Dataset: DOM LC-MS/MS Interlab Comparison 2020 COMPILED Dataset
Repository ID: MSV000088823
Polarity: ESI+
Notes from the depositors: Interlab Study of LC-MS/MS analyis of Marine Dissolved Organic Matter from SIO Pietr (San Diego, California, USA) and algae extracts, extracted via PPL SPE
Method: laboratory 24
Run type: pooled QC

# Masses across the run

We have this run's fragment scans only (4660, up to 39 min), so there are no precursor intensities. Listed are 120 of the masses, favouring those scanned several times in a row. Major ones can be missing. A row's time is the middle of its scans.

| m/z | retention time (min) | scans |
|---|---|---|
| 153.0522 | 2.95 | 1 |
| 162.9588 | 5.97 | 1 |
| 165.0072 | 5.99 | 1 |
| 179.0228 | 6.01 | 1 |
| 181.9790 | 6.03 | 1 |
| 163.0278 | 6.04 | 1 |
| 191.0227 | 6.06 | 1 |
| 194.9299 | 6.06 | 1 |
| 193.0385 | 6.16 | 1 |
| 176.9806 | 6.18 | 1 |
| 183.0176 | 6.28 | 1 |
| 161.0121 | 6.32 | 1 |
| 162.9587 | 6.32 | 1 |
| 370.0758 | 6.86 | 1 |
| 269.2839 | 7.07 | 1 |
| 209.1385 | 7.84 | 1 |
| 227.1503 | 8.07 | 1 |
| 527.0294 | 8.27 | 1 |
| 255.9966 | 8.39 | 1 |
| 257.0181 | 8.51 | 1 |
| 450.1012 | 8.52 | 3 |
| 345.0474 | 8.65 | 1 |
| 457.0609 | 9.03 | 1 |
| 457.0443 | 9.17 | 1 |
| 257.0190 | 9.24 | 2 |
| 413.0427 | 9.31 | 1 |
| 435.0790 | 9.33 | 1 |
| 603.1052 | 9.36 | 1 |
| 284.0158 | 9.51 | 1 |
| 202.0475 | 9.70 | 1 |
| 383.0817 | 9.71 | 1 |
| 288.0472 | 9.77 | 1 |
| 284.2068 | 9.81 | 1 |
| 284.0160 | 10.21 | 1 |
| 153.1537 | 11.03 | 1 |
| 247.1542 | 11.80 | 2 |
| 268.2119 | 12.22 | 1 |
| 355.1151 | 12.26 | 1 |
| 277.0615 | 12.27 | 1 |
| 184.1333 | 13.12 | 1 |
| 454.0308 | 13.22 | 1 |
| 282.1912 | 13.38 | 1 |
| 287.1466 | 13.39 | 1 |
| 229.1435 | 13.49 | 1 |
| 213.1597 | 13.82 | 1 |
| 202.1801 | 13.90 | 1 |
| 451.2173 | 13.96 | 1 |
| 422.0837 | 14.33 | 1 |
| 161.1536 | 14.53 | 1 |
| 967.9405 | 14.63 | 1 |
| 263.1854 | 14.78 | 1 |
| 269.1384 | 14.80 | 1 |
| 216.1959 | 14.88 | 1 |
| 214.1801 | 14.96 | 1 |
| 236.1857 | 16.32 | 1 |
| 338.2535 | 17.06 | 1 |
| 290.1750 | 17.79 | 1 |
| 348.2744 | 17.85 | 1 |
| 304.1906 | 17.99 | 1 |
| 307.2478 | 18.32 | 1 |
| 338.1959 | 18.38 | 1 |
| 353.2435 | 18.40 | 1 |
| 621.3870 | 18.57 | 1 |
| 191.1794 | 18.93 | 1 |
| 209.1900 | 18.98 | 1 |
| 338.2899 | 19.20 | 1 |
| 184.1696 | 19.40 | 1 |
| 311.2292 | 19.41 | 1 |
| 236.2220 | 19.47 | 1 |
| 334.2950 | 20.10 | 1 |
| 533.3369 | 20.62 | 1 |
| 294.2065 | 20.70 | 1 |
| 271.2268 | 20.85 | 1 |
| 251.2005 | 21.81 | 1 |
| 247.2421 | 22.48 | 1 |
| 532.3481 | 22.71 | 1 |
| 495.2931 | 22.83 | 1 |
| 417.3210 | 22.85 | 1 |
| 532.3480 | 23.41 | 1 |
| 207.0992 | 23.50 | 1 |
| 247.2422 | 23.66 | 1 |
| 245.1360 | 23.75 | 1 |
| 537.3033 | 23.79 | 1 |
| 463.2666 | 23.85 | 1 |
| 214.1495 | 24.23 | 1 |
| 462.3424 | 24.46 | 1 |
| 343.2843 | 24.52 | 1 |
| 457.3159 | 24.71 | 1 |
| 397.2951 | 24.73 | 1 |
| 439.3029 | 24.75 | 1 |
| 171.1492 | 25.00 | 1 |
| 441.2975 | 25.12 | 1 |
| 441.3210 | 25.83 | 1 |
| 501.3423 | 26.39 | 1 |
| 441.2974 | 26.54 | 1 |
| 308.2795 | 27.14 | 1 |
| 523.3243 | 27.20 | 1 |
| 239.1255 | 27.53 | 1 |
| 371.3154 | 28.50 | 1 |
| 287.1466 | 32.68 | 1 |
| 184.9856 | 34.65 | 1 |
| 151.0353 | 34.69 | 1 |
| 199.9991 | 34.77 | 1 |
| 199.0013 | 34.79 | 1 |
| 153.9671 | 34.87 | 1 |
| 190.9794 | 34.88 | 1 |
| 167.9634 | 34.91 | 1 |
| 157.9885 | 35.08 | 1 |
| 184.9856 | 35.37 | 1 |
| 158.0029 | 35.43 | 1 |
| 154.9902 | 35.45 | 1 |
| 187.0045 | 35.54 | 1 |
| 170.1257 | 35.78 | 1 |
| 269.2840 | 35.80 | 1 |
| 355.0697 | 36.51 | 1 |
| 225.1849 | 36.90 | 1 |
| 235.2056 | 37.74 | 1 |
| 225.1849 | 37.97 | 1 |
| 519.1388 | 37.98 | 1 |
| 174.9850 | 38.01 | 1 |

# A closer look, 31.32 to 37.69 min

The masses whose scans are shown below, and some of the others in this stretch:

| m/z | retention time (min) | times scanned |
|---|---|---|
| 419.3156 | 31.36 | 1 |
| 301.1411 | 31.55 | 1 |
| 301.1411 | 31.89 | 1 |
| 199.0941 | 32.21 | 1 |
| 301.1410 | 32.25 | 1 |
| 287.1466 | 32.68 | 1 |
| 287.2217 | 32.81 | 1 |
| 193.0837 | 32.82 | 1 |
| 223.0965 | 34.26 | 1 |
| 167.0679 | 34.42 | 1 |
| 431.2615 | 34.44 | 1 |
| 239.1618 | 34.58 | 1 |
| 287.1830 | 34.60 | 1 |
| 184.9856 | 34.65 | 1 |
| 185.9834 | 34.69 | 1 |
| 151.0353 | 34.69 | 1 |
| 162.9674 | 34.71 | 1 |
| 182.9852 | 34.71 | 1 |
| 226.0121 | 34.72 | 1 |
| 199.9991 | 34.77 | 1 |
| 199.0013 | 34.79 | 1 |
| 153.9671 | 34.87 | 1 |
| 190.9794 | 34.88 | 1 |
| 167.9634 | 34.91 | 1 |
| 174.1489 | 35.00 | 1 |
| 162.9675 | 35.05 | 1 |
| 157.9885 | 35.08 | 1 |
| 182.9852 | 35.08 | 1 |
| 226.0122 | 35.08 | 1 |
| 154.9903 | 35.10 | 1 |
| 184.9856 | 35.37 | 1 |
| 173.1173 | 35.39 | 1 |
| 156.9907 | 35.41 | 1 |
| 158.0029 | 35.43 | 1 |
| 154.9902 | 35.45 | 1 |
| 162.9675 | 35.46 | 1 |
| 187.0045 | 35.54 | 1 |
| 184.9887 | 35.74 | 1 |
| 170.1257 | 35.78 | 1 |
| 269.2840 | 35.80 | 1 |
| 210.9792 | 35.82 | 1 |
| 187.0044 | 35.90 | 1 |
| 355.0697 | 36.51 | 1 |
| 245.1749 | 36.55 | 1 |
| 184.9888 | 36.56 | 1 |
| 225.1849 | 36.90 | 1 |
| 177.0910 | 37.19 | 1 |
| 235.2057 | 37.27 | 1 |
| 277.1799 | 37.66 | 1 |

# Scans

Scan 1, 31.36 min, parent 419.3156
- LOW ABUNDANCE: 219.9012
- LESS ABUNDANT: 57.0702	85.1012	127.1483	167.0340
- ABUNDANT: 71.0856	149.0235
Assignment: Candidate ion formulas, none certain: C26H43O4+, score 0.89. Under C26H43O4+: peaks explained: 167.0340 C8H7O4+, 149.0235 C8H5O3+, 127.1483 C9H19+, 85.1012 C6H13+, 71.0856 C5H11+, 57.0702 C4H9+. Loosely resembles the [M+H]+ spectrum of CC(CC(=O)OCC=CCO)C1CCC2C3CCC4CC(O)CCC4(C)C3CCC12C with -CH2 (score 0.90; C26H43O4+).

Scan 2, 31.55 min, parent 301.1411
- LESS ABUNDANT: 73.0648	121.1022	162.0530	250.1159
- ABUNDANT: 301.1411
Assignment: Best ion formula, uncertain: C16H22NaO4+. This scan alone may not settle the call.

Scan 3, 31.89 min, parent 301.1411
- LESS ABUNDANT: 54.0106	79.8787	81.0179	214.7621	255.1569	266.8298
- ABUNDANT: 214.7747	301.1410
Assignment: Best ion formula, uncertain: C16H22NaO4+. This scan alone may not settle the call.

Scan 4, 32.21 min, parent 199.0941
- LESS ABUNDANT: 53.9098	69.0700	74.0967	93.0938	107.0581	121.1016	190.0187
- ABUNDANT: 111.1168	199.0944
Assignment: Small ions: 69.0700 C5H9+.

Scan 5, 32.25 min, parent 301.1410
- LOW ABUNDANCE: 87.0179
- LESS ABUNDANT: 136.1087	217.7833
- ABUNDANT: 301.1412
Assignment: Composition C16H22NaO4+; not identified further. Another ion of the same compound would help confirm this.

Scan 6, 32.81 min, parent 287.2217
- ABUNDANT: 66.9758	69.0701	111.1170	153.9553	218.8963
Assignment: Likely 2,2,4-Trimethyl-1,3-pentadienol diisobutyrate, CC(C)C(=O)OCC(C)(C)C(OC(=O)C(C)C)C(C)C (C16H30O4, [M+H]+).

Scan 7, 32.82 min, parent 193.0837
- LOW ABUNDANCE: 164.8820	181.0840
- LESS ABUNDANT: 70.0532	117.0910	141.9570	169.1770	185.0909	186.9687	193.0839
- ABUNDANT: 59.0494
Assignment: Small ions: 117.0910 C6H13O2+, 59.0494 C3H7O+.

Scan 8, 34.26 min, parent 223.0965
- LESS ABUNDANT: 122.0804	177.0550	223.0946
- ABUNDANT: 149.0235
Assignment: [M+H]+ of C12H14O4; best candidate, uncertain: Diethyl phthalate, CCOC(=O)c1ccccc1C(=O)OCC. Confidence 0.54.
Possible structures for C12H14O4 [M+H]+ (probability):
Diethyl phthalate, CCOC(=O)c1ccccc1C(=O)OCC, p=54%
Monobutyl phthalate, CCCCOC(=O)c1ccccc1C(=O)O, p=6%
other, p=40%
Assigned peaks:
m/z 223.0946 C12H15O4+ (precursor)
m/z 177.0550 C10H9O3+ (C2H6O lost)
m/z 149.0235 C8H5O3+ (C4H10O lost)

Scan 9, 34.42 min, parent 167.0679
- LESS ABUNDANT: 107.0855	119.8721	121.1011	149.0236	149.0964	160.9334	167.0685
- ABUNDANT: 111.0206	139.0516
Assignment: Unknown.

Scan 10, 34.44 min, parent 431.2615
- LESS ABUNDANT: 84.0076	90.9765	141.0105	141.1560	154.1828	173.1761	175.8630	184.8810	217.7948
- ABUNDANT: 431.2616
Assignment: Small ions: 173.1761 C8H21N4+, 84.0076 C3H2NO2+.

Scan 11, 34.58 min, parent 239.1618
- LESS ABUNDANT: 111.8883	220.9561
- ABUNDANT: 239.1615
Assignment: Best ion formula, uncertain: C12H24NaO3+. Another ion of the same compound would help confirm this.

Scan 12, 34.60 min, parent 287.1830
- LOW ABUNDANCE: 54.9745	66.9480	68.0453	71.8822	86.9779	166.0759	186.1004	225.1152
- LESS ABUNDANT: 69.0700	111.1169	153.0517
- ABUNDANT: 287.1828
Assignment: Small ions: 111.1169 C8H15+, 69.0700 C5H9+.

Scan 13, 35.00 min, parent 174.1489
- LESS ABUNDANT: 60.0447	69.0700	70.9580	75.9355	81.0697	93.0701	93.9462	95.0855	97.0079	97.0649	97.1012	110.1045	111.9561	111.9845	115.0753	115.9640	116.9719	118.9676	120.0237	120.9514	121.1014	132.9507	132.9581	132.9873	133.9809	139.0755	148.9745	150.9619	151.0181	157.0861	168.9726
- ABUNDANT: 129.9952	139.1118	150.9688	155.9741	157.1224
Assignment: Likely formula C9H16O2 ([M+NH4]+, ion C9H20NO2+). Some main peaks are unassigned, so the spectrum may be mixed.

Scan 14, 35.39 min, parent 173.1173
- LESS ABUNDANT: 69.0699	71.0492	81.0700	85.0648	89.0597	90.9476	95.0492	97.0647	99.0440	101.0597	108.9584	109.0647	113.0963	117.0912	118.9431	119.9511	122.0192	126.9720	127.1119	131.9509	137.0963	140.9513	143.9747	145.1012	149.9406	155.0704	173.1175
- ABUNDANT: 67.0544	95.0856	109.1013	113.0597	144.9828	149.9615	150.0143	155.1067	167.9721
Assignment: Likely formula C9H16O3 ([M+H]+, ion C9H17O3+). Confidence 0.97.
Assigned peaks:
m/z 173.1175 C9H17O3+ (precursor)
m/z 155.1067 C9H15O2+ (H2O lost)
m/z 137.0963 C9H13O+ (2 H2O lost)
m/z 127.1119 C8H15O+ (CH2O2 lost)
m/z 117.0912 C6H13O2+ (C3H4O lost)
m/z 113.0963 C7H13O+ (C2H4O2 lost)
m/z 113.0597 C6H9O2+ (C3H8O lost)
m/z 109.1013 C8H13+ (CH2O2 + H2O lost)
m/z 109.0647 C7H9O+
m/z 101.0597 C5H9O2+ (C4H8O lost)
m/z 99.0440 C5H7O2+ (C4H10O lost)
m/z 97.0647 C6H9O+ (C3H8O2 lost)
m/z 95.0856 C7H11+ (C2H6O3 lost)
m/z 95.0492 C6H7O+
m/z 89.0597 C4H9O2+ (C5H8O lost)
m/z 85.0648 C5H9O+ (C4H8O2 lost)
m/z 81.0700 C6H9+ (C3H8O3 lost)
m/z 71.0492 C4H7O+ (C5H10O2 lost)
m/z 69.0699 C5H9+ (C4H8O3 lost)
m/z 67.0544 C5H7+ (C4H10O3 lost)

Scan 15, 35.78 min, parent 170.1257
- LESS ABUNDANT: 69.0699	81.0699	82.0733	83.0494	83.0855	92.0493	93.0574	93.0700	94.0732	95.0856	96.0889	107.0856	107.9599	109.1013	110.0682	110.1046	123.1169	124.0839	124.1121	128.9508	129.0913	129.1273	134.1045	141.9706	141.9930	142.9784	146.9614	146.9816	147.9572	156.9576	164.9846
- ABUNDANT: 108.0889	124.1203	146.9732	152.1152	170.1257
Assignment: Composition C10H17O2+; not identified further. What was isolated is the M+1 isotope of that ion.

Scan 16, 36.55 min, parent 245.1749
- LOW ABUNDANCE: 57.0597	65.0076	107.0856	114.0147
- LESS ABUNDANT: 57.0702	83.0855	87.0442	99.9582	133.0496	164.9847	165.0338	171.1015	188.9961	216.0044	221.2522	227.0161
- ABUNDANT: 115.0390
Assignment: Likely formula C13H24O4 ([M+H]+, ion C13H25O4+). Confidence 0.98.
Assigned peaks:
m/z 171.1015 C9H15O3+ (C4H10O lost)
m/z 133.0496 C5H9O4+ (C8H16 lost)
m/z 115.0390 C5H7O3+ (C8H18O lost)
m/z 107.0856 C8H11+
m/z 87.0442 C4H7O2+ (C9H18O2 lost)
m/z 83.0855 C6H11+ (C7H14O4 lost)
m/z 57.0702 C4H9+ (C9H16O4 lost)

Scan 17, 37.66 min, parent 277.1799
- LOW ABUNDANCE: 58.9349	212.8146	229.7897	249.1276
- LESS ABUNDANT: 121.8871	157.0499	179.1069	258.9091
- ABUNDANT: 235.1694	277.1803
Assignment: Composition C17H25O3+; not identified further. Confidence 0.94.
Assigned peaks:
m/z 277.1803 C17H25O3+ (precursor)
m/z 235.1694 C15H23O2+ (C2H2O lost)
m/z 179.1069 C11H15O2+ (C6H10O lost)

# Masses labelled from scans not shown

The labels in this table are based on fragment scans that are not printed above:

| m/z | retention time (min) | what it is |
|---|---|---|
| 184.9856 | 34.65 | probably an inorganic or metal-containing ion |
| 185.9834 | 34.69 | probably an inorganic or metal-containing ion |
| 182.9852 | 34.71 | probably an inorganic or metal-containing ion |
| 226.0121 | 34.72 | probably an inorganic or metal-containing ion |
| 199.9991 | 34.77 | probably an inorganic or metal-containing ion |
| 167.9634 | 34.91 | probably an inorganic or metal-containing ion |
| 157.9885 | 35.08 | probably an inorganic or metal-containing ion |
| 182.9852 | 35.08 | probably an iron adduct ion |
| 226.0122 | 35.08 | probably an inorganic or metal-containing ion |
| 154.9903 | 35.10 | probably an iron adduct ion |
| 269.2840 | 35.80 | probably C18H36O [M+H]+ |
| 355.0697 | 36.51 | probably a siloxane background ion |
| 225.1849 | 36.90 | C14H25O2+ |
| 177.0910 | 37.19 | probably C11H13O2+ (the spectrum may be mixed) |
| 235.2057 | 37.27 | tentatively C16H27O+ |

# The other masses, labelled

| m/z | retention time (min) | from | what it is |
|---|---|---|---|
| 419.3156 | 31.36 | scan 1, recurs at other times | no label (perhaps background, or a peak's tail) |
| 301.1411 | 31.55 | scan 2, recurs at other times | tentatively C16H22NaO4+ (perhaps background, or a peak's tail) |
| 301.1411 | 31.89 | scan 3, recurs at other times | tentatively C16H22NaO4+ (perhaps background, or a peak's tail) |
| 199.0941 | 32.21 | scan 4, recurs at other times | no label (perhaps background, or a peak's tail) |
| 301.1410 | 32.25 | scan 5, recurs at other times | probably C16H22NaO4+ (perhaps background, or a peak's tail) |
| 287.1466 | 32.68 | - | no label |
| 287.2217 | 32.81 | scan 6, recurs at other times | likely 2,2,4-Trimethyl-1,3-pentadienol diisobutyrate, C16H30O4 [M+H]+, usually a lab contaminant (perhaps background, or a peak's tail) |
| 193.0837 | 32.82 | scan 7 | no label |
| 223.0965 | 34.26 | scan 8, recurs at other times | tentatively Diethyl phthalate, C12H14O4 [M+H]+, usually a lab contaminant (perhaps background, or a peak's tail) |
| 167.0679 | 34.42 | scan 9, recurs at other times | no label (perhaps background, or a peak's tail) |
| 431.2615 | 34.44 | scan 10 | no label |
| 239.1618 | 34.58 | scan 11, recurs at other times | tentatively C12H24NaO3+ (perhaps background, or a peak's tail) |
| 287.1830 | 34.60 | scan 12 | no label |
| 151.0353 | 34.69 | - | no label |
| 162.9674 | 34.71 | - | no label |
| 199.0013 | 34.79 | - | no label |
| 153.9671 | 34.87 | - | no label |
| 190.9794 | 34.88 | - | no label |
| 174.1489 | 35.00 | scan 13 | probably C9H16O2 [M+NH4]+ (the spectrum may be mixed) |
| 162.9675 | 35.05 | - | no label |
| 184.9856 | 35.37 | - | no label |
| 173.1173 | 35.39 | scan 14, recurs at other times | probably C9H16O3 [M+H]+ (perhaps background, or a peak's tail) |
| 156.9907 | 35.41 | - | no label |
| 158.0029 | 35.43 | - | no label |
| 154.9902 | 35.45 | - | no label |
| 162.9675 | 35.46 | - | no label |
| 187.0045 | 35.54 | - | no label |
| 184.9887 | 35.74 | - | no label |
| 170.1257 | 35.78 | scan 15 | perhaps an isotope peak of C10H17O2+ |
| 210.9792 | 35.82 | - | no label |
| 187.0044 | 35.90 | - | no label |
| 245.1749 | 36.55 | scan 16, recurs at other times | probably C13H24O4 [M+H]+ (perhaps background, or a peak's tail) |
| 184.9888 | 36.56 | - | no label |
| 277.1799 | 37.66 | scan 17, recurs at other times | C17H25O3+ (perhaps background, or a peak's tail) |